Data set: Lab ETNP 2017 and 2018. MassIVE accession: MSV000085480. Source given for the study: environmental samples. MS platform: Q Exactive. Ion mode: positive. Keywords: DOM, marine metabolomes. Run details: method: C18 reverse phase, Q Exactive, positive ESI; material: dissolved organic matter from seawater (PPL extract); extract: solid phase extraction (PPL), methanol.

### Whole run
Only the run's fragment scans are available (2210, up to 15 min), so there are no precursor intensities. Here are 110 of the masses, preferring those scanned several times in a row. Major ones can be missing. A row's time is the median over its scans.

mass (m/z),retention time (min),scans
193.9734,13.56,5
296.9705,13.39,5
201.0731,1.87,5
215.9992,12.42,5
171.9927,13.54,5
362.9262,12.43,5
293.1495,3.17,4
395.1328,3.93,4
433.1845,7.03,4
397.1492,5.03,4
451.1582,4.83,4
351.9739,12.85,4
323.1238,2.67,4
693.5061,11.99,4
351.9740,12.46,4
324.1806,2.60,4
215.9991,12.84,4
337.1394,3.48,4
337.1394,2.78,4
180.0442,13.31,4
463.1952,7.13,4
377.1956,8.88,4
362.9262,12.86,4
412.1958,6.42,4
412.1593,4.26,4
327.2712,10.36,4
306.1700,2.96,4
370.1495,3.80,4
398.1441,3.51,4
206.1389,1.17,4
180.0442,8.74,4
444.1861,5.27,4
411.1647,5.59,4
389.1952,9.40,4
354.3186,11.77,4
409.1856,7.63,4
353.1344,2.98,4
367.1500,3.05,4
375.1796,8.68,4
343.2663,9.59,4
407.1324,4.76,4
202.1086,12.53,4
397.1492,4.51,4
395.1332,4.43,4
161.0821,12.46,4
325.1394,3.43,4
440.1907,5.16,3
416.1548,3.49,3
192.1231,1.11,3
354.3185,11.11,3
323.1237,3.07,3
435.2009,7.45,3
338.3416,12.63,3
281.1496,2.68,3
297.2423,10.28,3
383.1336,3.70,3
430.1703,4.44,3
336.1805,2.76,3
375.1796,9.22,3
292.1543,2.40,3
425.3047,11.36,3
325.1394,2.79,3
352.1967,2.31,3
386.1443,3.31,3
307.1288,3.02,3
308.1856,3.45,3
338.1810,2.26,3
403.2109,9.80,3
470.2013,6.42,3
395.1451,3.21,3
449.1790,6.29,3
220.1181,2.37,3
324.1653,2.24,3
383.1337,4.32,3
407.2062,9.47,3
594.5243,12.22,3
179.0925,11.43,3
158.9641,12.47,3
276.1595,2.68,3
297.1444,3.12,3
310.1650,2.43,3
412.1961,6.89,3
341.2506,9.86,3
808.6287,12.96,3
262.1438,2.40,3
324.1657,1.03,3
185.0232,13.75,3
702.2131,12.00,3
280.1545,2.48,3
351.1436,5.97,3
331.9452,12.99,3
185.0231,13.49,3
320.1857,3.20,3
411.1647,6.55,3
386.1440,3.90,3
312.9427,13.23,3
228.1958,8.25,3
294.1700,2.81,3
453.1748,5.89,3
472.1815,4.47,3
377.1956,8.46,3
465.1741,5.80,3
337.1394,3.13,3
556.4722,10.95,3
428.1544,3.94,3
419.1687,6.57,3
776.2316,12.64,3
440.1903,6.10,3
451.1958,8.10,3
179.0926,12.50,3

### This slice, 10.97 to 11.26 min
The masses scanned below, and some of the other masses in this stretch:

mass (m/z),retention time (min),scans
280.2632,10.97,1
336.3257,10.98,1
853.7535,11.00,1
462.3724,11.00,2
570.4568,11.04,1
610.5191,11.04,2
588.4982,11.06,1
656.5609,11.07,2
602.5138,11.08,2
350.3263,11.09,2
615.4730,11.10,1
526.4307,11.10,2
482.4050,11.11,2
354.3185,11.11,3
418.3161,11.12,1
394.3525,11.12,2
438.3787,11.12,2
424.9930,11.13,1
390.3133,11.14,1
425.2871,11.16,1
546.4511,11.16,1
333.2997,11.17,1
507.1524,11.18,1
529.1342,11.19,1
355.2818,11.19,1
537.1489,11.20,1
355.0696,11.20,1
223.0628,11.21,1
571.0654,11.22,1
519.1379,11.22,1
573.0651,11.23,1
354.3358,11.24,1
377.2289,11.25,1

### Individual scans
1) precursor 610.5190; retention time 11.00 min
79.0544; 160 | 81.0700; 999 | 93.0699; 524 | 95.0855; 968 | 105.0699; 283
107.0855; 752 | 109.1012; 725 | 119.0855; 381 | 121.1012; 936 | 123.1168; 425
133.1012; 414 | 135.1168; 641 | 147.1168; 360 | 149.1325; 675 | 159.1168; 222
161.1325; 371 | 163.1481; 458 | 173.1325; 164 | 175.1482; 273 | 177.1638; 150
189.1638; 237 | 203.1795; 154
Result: C40H68NO3+; most likely C40H64O3 as [M+NH4]+. No structure assigned.
Peak formulas, by exact mass:
203.1795 = C15H23+
189.1638 = C14H21+
177.1638 = C13H21+
175.1482 = C13H19+
173.1325 = C13H17+
163.1481 = C12H19+
161.1325 = C12H17+
159.1168 = C12H15+
149.1325 = C11H17+
147.1168 = C11H15+
135.1168 = C10H15+
133.1012 = C10H13+
123.1168 = C9H15+
121.1012 = C9H13+
119.0855 = C9H11+
109.1012 = C8H13+
107.0855 = C8H11+
105.0699 = C8H9+
95.0855 = C7H11+
93.0699 = C7H9+
81.0700 = C6H9+
79.0544 = C6H7+

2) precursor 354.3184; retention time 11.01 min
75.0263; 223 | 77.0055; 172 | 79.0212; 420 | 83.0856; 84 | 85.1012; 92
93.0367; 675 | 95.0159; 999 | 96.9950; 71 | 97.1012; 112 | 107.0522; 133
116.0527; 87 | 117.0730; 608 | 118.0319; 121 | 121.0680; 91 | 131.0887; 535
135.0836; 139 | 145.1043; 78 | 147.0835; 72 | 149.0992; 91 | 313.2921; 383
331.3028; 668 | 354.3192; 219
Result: Fragments with one fitting formula: 97.1012 C7H13+, 85.1012 C6H13+, 83.0856 C6H11+.

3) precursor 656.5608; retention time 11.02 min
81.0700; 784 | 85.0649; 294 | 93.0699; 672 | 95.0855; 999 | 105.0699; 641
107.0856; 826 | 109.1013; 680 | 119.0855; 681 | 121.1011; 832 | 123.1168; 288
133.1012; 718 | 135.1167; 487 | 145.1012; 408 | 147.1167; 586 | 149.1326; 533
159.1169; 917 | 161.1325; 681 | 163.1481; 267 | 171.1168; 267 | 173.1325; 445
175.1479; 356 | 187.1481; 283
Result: C42H74NO4+; most likely C42H70O4 as [M+NH4]+. No structure assigned.
Peak formulas, by exact mass:
187.1481 = C14H19+
175.1479 = C13H19+
173.1325 = C13H17+
171.1168 = C13H15+
163.1481 = C12H19+
161.1325 = C12H17+
159.1169 = C12H15+
149.1326 = C11H17+
147.1167 = C11H15+
145.1012 = C11H13+
135.1167 = C10H15+
133.1012 = C10H13+
123.1168 = C9H15+
121.1011 = C9H13+
119.0855 = C9H11+
109.1013 = C8H13+
107.0856 = C8H11+
105.0699 = C8H9+
95.0855 = C7H11+
93.0699 = C7H9+
85.0649 = C5H9O+
81.0700 = C6H9+

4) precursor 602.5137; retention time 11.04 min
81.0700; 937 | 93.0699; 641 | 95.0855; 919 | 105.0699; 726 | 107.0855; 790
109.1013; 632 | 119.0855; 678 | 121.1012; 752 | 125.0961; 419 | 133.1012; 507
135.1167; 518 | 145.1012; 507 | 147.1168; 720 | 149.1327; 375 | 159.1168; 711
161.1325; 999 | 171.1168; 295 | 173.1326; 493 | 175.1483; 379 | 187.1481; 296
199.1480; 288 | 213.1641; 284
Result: Ion formula probably C38H68NO4+.
Peak formulas, by exact mass:
213.1641 = C16H21+
199.1480 = C15H19+
187.1481 = C14H19+
175.1483 = C13H19+
173.1326 = C13H17+
171.1168 = C13H15+
161.1325 = C12H17+
159.1168 = C12H15+
149.1327 = C11H17+
147.1168 = C11H15+
145.1012 = C11H13+
135.1167 = C10H15+
133.1012 = C10H13+
125.0961 = C8H13O+
121.1012 = C9H13+
119.0855 = C9H11+
109.1013 = C8H13+
107.0855 = C8H11+
105.0699 = C8H9+
95.0855 = C7H11+
93.0699 = C7H9+
81.0700 = C6H9+

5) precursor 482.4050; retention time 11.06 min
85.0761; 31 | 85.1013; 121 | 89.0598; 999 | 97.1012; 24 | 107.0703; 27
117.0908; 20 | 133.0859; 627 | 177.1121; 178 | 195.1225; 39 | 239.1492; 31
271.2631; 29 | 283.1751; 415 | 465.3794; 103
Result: C25H56NO7+; most likely C25H52O7 as [M+NH4]+. No structure assigned. Class: Organooxygen compounds.
Structure candidates for C25H52O7 [M+NH4]+, most likely first:
CCCCCCCCCCCCCOCCOCCOCCOCCOCCOCCO 0.27
CCCCCCCCCCCC(C)OCCOCCOCCOCCOCCOCCO (in silico) 0.08
not listed 0.65
Peak formulas, by exact mass:
465.3794 = C25H53O7+ (loss of NH3)
283.1751 = C12H27O7+
85.1013 = C6H13+

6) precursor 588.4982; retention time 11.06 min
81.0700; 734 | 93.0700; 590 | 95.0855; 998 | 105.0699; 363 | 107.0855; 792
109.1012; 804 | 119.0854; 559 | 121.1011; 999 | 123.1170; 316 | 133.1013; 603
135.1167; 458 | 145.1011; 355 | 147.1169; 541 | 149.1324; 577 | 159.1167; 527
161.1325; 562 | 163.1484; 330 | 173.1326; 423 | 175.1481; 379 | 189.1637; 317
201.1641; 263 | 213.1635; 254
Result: Ion formula probably C37H66NO4+.
Peak formulas, by exact mass:
213.1635 = C16H21+
201.1641 = C15H21+
189.1637 = C14H21+
175.1481 = C13H19+
173.1326 = C13H17+
163.1484 = C12H19+
161.1325 = C12H17+
159.1167 = C12H15+
149.1324 = C11H17+
147.1169 = C11H15+
145.1011 = C11H13+
135.1167 = C10H15+
133.1013 = C10H13+
123.1170 = C9H15+
121.1011 = C9H13+
119.0854 = C9H11+
109.1012 = C8H13+
107.0855 = C8H11+
105.0699 = C8H9+
95.0855 = C7H11+
93.0700 = C7H9+
81.0700 = C6H9+

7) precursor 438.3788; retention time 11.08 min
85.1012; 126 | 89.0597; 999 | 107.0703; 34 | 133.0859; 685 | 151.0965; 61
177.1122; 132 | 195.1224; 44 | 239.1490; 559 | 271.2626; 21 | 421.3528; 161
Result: C23H52NO6+; most likely C23H48O6 as [M+NH4]+. No structure assigned. Class: Organooxygen compounds.
Peak formulas, by exact mass:
421.3528 = C23H49O6+ (loss of NH3)
239.1490 = C10H23O6+
195.1224 = C8H19O5+
151.0965 = C6H15O4+
85.1012 = C6H13+

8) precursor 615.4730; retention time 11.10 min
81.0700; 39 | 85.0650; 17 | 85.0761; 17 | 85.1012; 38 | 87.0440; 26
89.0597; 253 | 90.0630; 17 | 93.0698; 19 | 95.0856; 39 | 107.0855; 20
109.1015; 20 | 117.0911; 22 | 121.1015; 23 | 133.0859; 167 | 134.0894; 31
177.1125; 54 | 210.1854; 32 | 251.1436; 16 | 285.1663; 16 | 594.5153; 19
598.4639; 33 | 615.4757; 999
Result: Comes out with scan 1, and the two masses fit one molecule, C40H64O3, as [M+NH4]+ there and [M+Na]+ here. So this ion is probably C40H64NaO3+.
Peak formulas, by exact mass:
615.4757 = C40H64NaO3+ (precursor)
251.1436 = C18H19O+
121.1015 = C9H13+
117.0911 = C6H13O2+
109.1015 = C8H13+
107.0855 = C8H11+
95.0856 = C7H11+
93.0698 = C7H9+
87.0440 = C4H7O2+
85.1012 = C6H13+
85.0650 = C5H9O+
81.0700 = C6H9+

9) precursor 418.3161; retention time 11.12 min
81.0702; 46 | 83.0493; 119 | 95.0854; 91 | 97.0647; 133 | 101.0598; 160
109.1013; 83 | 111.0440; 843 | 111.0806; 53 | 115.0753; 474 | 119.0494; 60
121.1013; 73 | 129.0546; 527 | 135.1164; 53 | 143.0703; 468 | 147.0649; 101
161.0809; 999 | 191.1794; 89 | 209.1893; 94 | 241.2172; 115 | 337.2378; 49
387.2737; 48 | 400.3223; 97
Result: C22H44NO6+; most likely C22H40O6 as [M+NH4]+. No structure assigned. Class: Fatty Acyls.
Peak formulas, by exact mass:
387.2737 = C21H39O6+ (loss of CH5N)
337.2378 = C20H33O4+
209.1893 = C14H25O+
191.1794 = C14H23+
161.0809 = C7H13O4+
147.0649 = C6H11O4+
143.0703 = C7H11O3+
135.1164 = C10H15+
129.0546 = C6H9O3+
121.1013 = C9H13+
119.0494 = C8H7O+
115.0753 = C6H11O2+
111.0806 = C7H11O+
111.0440 = C6H7O2+
109.1013 = C8H13+
101.0598 = C5H9O2+
97.0647 = C6H9O+
95.0854 = C7H11+
83.0493 = C5H7O+
81.0702 = C6H9+

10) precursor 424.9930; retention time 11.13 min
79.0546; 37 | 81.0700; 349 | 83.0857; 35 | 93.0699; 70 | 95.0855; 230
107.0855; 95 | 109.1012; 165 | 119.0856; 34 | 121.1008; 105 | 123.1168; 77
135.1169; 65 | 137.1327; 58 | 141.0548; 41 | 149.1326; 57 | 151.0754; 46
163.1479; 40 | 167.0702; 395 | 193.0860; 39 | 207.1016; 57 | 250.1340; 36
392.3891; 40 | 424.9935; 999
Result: Fragments with one fitting formula: 167.0702 C9H11O3+, 163.1479 C12H19+, 151.0754 C9H11O2+, 149.1326 C11H17+, 141.0548 C7H9O3+, 137.1327 C10H17+, 135.1169 C10H15+, 123.1168 C9H15+, 121.1008 C9H13+, 119.0856 C9H11+, 109.1012 C8H13+, 107.0855 C8H11+, 95.0855 C7H11+, 93.0699 C7H9+, 83.0857 C6H11+, 81.0700 C6H9+, 79.0546 C6H7+.

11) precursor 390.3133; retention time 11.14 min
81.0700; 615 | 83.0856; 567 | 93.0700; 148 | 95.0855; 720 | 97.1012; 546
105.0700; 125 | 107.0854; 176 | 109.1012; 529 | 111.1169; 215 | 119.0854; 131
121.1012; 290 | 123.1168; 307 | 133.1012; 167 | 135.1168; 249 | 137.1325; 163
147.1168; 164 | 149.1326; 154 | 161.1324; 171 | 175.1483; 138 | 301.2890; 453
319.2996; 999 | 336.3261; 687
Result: Fragments with one fitting formula: 161.1324 C12H17+, 149.1326 C11H17+, 147.1168 C11H15+, 137.1325 C10H17+, 135.1168 C10H15+, 133.1012 C10H13+, 123.1168 C9H15+, 121.1012 C9H13+, 119.0854 C9H11+, 111.1169 C8H15+, 109.1012 C8H13+, 107.0854 C8H11+, 105.0700 C8H9+, 97.1012 C7H13+, 95.0855 C7H11+, 93.0700 C7H9+, 83.0856 C6H11+, 81.0700 C6H9+.

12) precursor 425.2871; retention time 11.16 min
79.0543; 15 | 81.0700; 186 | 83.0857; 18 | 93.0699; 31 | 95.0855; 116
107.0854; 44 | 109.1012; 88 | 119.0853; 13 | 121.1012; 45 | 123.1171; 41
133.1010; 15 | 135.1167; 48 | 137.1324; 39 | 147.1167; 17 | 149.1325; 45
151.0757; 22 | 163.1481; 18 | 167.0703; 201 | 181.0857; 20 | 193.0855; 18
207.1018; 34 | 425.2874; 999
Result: C22H42NaO6+; most likely C22H42O6 as [M+Na]+. No structure assigned. Another ion of the same compound would help confirm this.
Peak formulas, by exact mass:
425.2874 = C22H42NaO6+ (precursor)
207.1018 = C12H15O3+
193.0855 = C11H13O3+
181.0857 = C10H13O3+
167.0703 = C9H11O3+
163.1481 = C12H19+
151.0757 = C9H11O2+
149.1325 = C11H17+
147.1167 = C11H15+
137.1324 = C10H17+
135.1167 = C10H15+
133.1010 = C10H13+
123.1171 = C9H15+
121.1012 = C9H13+
119.0853 = C9H11+
109.1012 = C8H13+
107.0854 = C8H11+
95.0855 = C7H11+
93.0699 = C7H9+
83.0857 = C6H11+
81.0700 = C6H9+
79.0543 = C6H7+

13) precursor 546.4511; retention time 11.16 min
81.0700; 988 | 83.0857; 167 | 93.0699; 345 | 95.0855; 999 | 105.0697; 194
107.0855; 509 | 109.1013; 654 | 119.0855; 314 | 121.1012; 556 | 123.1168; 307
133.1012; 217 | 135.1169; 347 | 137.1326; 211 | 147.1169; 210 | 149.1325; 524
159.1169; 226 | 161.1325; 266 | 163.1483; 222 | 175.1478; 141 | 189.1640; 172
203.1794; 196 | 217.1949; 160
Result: The ion is best explained as C34H60NO4+.
Peak formulas, by exact mass:
217.1949 = C16H25+
203.1794 = C15H23+
189.1640 = C14H21+
175.1478 = C13H19+
163.1483 = C12H19+
161.1325 = C12H17+
159.1169 = C12H15+
149.1325 = C11H17+
147.1169 = C11H15+
137.1326 = C10H17+
135.1169 = C10H15+
133.1012 = C10H13+
123.1168 = C9H15+
121.1012 = C9H13+
119.0855 = C9H11+
109.1013 = C8H13+
107.0855 = C8H11+
105.0697 = C8H9+
95.0855 = C7H11+
93.0699 = C7H9+
83.0857 = C6H11+
81.0700 = C6H9+

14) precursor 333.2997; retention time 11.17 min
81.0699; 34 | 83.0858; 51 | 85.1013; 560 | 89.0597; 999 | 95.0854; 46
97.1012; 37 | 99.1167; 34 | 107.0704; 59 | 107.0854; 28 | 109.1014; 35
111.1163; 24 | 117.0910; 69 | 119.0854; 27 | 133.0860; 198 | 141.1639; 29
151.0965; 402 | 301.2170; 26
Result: Ion formula C19H41O4+; adduct and structure open. Class: Organooxygen compounds.
Peak formulas, by exact mass:
151.0965 = C6H15O4+
117.0910 = C6H13O2+
107.0704 = C4H11O3+
95.0854 = C7H11+
85.1013 = C6H13+
83.0858 = C6H11+

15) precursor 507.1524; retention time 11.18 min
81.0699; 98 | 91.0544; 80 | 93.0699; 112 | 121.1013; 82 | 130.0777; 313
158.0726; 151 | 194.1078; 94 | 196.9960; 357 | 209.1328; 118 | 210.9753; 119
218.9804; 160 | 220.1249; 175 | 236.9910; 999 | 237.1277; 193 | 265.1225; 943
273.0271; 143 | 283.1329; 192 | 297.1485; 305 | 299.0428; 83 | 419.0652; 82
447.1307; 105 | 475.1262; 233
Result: Probably not a sample metabolite as such: calcium adduct ion, CaC15H35N2O12S+.

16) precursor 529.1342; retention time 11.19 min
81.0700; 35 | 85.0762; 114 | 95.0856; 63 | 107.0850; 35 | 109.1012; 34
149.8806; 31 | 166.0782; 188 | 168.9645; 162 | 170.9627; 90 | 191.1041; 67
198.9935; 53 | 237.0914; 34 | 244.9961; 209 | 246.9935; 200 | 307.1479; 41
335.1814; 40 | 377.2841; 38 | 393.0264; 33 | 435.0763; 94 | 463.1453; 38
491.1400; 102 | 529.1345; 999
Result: Fragments with one fitting formula: 109.1012 C8H13+, 95.0856 C7H11+, 85.0762 C4H9N2+, 81.0700 C6H9+.

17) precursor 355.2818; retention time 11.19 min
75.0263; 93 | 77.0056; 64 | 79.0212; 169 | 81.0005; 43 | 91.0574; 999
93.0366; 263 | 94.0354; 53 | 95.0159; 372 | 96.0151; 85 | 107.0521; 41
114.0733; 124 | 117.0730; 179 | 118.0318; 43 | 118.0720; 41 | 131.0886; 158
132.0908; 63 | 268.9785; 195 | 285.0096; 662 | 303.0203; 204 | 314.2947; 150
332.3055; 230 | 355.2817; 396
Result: Ion formula C19H40NaO4+; adduct and structure open. Another ion of the same compound would help confirm this. Some main peaks are unassigned, so the spectrum may be mixed.

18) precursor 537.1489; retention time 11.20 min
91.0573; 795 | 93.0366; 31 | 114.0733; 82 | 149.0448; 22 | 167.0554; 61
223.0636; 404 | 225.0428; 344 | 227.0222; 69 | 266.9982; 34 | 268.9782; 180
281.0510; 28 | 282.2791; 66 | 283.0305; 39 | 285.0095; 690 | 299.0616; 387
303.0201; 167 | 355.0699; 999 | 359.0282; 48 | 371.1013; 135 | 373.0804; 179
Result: Reads as siloxane background ion.

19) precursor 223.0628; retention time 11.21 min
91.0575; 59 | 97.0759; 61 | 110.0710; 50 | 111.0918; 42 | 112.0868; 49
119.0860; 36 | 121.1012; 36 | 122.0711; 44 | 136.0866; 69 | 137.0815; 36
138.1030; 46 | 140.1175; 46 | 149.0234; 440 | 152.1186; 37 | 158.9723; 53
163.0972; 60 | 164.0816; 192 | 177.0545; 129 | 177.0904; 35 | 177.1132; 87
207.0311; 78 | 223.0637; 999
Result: Fragments with one fitting formula: 136.0866 C7H10N3+, 122.0711 C6H8N3+, 119.0860 C9H11+, 111.0918 C6H11N2+, 110.0710 C5H8N3+, 97.0759 C5H9N2+.

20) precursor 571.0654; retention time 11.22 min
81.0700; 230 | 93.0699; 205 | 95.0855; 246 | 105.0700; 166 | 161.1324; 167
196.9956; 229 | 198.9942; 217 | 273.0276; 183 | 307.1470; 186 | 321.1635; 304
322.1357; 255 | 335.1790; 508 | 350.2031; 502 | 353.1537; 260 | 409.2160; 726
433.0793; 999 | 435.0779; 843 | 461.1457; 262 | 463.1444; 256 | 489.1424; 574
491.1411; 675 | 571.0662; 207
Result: Fragments with one fitting formula: 161.1324 C12H17+, 105.0700 C8H9+, 95.0855 C7H11+, 93.0699 C7H9+, 81.0700 C6H9+.

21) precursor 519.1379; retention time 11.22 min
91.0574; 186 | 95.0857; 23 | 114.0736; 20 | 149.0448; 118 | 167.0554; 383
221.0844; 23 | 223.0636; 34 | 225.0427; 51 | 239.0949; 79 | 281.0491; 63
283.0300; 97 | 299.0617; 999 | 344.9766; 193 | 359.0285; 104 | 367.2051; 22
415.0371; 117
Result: Reads as siloxane background ion.

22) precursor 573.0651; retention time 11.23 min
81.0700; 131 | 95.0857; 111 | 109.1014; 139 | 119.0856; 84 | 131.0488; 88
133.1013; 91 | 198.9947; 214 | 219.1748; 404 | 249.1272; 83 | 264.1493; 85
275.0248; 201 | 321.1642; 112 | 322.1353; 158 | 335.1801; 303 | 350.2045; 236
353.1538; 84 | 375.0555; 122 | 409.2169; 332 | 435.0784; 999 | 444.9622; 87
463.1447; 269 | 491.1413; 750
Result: Fragments with one fitting formula: 133.1013 C10H13+, 131.0488 C9H7O+, 119.0856 C9H11+, 109.1014 C8H13+, 95.0857 C7H11+, 81.0700 C6H9+.

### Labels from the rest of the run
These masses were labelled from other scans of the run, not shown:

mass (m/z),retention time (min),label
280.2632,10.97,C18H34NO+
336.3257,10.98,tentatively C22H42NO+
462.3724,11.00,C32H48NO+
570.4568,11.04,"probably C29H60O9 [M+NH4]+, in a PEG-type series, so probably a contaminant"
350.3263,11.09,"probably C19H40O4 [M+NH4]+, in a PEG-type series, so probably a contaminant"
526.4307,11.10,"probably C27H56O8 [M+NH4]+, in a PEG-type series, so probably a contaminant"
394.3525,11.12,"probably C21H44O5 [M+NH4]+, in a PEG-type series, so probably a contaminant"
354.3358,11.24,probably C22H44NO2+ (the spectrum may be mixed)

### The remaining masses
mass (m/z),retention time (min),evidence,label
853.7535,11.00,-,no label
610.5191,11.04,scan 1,probably C40H64O3 [M+NH4]+
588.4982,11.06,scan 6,tentatively C37H66NO4+
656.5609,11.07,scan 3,probably C42H70O4 [M+NH4]+
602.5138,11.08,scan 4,tentatively C38H68NO4+
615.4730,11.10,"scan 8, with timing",probably [M+Na]+ of the molecule that gives 610.5191 (C40H64O3)
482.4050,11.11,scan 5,"probably C25H52O7 [M+NH4]+, in a PEG-type series, so probably a contaminant"
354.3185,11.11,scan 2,no label
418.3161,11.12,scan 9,probably C22H40O6 [M+NH4]+
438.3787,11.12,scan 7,"probably C23H48O6 [M+NH4]+, in a PEG-type series, so probably a contaminant"
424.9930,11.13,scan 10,no label
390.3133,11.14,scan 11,no label
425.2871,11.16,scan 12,probably C22H42O6 [M+Na]+
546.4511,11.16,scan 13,C34H60NO4+
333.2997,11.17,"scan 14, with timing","probably [M+H]+ of the molecule that gives 350.3263 (C19H40O4), in a PEG-type series, so probably a contaminant"
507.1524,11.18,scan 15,probably a calcium adduct ion
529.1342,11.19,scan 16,no label
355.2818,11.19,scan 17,probably C19H40NaO4+ (the spectrum may be mixed)
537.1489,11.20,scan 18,probably a siloxane background ion
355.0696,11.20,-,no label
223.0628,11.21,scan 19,no label
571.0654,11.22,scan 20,no label
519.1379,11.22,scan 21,probably a siloxane background ion
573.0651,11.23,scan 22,no label
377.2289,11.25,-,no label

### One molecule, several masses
- At 11.04 min, 2 masses probably come from one molecule, C40H64O3: 610.5191 [M+NH4]+ and 615.4730 [M+Na]+.
- At 11.09 min, 2 masses probably come from one molecule, C19H40O4, in a PEG-type series, so probably a contaminant: 350.3263 [M+NH4]+ and 333.2997 [M+H]+.